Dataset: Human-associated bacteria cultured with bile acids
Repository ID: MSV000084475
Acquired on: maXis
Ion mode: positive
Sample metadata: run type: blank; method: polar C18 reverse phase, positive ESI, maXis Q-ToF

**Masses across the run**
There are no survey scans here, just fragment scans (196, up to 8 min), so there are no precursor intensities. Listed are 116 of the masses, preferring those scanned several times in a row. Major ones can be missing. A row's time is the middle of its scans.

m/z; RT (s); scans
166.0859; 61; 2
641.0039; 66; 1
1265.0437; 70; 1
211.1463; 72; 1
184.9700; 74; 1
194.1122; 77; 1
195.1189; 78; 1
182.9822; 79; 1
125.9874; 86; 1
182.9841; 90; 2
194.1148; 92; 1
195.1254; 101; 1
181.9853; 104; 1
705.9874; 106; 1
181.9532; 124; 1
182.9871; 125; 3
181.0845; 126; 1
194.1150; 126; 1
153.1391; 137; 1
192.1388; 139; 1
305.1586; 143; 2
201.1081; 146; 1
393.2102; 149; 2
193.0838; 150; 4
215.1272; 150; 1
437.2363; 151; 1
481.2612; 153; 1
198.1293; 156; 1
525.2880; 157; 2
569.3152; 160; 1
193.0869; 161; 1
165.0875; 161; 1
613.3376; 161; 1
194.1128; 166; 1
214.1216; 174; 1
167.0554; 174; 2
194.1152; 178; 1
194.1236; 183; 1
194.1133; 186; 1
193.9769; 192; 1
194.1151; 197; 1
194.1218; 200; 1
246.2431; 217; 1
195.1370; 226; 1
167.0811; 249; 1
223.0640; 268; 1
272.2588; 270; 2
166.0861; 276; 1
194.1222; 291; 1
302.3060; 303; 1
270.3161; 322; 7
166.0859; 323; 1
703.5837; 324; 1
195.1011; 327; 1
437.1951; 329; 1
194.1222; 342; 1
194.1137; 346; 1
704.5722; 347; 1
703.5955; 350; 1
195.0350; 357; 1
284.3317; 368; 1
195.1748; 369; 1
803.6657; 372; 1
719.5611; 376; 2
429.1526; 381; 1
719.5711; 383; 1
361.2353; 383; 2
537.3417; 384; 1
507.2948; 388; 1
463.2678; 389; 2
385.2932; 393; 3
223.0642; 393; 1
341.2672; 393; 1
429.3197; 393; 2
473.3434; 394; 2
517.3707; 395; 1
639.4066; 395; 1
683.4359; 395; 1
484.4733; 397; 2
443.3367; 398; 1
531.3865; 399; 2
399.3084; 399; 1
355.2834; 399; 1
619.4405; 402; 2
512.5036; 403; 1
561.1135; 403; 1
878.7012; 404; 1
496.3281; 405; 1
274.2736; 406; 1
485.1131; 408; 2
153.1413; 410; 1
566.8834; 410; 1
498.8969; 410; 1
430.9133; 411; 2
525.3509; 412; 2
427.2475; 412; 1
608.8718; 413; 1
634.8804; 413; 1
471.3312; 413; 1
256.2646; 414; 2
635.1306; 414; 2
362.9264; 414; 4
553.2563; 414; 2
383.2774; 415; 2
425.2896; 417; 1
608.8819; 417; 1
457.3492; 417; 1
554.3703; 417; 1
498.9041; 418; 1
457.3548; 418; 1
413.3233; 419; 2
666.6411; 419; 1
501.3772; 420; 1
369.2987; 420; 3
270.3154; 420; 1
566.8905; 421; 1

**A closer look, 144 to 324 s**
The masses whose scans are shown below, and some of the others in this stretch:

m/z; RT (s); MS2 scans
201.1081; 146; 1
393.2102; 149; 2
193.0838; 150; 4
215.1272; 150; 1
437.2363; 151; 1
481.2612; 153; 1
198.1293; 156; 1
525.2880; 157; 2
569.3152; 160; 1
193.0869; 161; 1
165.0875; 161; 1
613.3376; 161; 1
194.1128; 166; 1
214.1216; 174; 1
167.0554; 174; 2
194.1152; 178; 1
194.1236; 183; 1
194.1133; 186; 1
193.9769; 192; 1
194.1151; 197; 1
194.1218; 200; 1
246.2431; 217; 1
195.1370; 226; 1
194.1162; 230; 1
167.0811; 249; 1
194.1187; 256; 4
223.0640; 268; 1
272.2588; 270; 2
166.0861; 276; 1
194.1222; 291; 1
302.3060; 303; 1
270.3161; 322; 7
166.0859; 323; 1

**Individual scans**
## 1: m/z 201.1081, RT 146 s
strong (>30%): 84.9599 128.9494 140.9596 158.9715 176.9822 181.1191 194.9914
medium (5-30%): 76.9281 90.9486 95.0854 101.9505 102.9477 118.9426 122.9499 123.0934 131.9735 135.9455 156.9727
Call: No confident formula. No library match.

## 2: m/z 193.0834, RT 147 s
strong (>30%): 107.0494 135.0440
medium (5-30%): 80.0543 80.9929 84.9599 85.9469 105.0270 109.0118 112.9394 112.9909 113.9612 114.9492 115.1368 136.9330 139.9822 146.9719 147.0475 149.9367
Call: Ion formula probably C9H14NaO3+. A better scan would help confirm this.

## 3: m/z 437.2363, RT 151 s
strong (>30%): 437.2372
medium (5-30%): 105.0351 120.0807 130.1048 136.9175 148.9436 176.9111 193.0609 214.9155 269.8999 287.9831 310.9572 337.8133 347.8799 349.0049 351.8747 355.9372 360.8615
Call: The ion is C19H34N4NaO6+. Another ion of the same compound would help confirm this.

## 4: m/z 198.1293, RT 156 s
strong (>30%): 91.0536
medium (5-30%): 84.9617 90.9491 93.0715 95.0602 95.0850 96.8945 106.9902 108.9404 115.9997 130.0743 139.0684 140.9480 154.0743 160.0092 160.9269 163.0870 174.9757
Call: Fragments with one fitting formula: 95.0850 C7H11+. No confident formula. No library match.

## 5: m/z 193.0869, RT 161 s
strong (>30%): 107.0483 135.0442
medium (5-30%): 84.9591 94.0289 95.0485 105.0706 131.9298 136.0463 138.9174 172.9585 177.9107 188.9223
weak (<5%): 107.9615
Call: Likely formula C11H12O3 ([M+H]+, ion C11H13O3+). A better scan would help confirm this.
Possible structures for C11H12O3 [M+H]+ (probability): Piperonyl acetone, CC(=O)CCc1ccc2c(c1)OCO2 (21%); 2,2-dimethyl-4H-1,3-benzodioxine-6-carbaldehyde, CC1(C)OCc2cc(C=O)ccc2O1 (7%); other (72%)
Fragment ions: m/z 135.0442 C8H7O2+ (C3H6O lost); m/z 107.0483 C7H7O+ (C4H6O2 lost); m/z 105.0706 C8H9+ (C3H4O3 lost); m/z 95.0485 C6H7O+ (C5H6O2 lost)

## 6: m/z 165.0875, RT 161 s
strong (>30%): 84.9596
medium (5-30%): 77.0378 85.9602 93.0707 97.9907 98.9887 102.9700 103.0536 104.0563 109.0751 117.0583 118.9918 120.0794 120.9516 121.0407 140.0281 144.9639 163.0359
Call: Fragments with one fitting formula: 109.0751 C6H9N2+. No confident formula. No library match.

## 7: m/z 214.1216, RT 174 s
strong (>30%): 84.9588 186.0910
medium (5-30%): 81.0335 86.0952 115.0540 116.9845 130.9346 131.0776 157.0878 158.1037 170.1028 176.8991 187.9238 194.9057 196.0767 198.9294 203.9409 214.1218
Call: The ion is C14H16NO+. A better scan would help confirm this.

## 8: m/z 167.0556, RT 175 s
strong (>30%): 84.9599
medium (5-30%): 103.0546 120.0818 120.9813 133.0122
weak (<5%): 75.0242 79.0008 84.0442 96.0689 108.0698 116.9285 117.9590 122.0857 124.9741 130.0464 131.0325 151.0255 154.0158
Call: Ion formula probably C5H11O6+. A better scan would help confirm this. Much of the strong signal is not assigned to this ion.

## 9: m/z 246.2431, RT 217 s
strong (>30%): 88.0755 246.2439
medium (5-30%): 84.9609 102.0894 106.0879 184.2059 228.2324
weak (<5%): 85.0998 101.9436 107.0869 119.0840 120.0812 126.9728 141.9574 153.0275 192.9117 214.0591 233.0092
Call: The ion is C14H32NO2+.
Fragment ions: m/z 246.2439 C14H32NO2+ (precursor); m/z 228.2324 C14H30NO+ (H2O lost); m/z 184.2059 C12H26N+ (C2H6O2 lost); m/z 88.0755 C4H10NO+

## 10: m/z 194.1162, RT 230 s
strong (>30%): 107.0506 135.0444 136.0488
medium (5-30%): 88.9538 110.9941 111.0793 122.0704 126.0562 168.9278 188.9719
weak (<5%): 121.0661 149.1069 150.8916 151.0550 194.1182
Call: Ion formula probably C11H16NO2+. A better scan would help confirm this.
Possible structures (probability): (4-carboxyphenyl)methyl-trimethylazanium, C[N+](C)(C)Cc1ccc(C(=O)O)cc1 as [M]+ (11%); 2-phenyl-2-(trimethylazaniumyl)acetate, C[N+](C)(C)C(C(=O)[O-])c1ccccc1 as [M+H]+ (3%); C[N+](C)(C)CC(=O)c1ccc(O)cc1 as [M]+ (in silico) (3%); other (83%)
Fragment ions: m/z 194.1182 C11H16NO2+ (precursor); m/z 135.0444 C8H7O2+ (C3H9N lost)

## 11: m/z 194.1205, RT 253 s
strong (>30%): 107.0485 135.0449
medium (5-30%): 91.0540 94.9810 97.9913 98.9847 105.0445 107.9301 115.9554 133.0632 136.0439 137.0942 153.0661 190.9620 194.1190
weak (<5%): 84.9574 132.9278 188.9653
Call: No confident formula. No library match.

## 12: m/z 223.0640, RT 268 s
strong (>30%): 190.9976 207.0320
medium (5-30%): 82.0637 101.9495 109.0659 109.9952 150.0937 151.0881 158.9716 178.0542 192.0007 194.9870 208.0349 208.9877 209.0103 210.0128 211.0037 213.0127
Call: Ion formula probably C9H19S3+. A better scan would help confirm this. Much of the strong signal is not assigned to this ion.

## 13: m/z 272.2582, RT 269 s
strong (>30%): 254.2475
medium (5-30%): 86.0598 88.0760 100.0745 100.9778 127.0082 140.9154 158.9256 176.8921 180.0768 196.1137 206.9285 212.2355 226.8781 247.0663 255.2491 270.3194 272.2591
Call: Likely formula C16H33NO2 ([M+H]+, ion C16H34NO2+).
Fragment ions: m/z 272.2591 C16H34NO2+ (precursor); m/z 254.2475 C16H32NO+ (H2O lost); m/z 88.0760 C4H10NO+; m/z 86.0598 C4H8NO+

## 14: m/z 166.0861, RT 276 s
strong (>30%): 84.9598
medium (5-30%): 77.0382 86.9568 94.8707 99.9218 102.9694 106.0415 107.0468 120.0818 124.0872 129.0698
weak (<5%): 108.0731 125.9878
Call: The ion is C9H12NO2+. Much of the strong signal is not assigned to this ion.

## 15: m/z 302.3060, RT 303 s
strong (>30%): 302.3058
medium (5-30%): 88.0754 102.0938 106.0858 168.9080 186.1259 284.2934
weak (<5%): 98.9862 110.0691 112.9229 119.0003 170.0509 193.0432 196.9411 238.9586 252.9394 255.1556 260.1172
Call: The ion is C18H40NO2+.

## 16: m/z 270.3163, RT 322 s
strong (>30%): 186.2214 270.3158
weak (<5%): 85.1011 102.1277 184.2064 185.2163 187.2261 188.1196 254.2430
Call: The ion is C18H40N+. A better scan would help confirm this.
Fragment ions: m/z 270.3158 C18H40N+ (precursor); m/z 186.2214 C12H28N+ (C6H12 lost); m/z 184.2064 C12H26N+ (C6H14 lost); m/z 102.1277 C6H16N+

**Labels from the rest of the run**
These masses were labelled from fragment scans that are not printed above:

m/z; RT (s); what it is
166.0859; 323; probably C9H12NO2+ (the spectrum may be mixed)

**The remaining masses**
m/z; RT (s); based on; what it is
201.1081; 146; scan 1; unassigned
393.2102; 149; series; likely an ethoxylated polymer, one of a series with steps of C2H4O
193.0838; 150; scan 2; tentatively C9H14NaO3+
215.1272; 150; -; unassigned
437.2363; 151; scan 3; probably C19H34N4NaO6+
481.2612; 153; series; likely an ethoxylated polymer, one of a series with steps of C2H4O
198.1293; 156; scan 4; unassigned
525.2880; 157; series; likely an ethoxylated polymer, one of a series with steps of C2H4O
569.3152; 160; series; likely an ethoxylated polymer, one of a series with steps of C2H4O
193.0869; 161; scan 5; probably C11H12O3 [M+H]+
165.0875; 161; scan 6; unassigned
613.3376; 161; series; likely an ethoxylated polymer, one of a series with steps of C2H4O
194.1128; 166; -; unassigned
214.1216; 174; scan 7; probably C14H16NO+
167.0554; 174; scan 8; tentatively C5H11O6+ (the spectrum may be mixed)
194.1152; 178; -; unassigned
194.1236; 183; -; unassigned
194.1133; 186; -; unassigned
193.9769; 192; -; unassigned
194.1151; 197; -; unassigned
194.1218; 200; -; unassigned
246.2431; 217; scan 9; C14H32NO2+
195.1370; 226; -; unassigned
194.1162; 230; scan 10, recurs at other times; tentatively C11H16NO2+ (perhaps background, or a peak's tail)
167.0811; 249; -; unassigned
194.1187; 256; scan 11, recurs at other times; unassigned (perhaps background, or a peak's tail)
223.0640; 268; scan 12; tentatively C9H19S3+ (the spectrum may be mixed)
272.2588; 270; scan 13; probably C16H33NO2 [M+H]+
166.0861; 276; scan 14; probably C9H12NO2+ (the spectrum may be mixed)
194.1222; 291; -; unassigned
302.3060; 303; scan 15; probably C18H40NO2+
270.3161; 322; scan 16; probably C18H40N+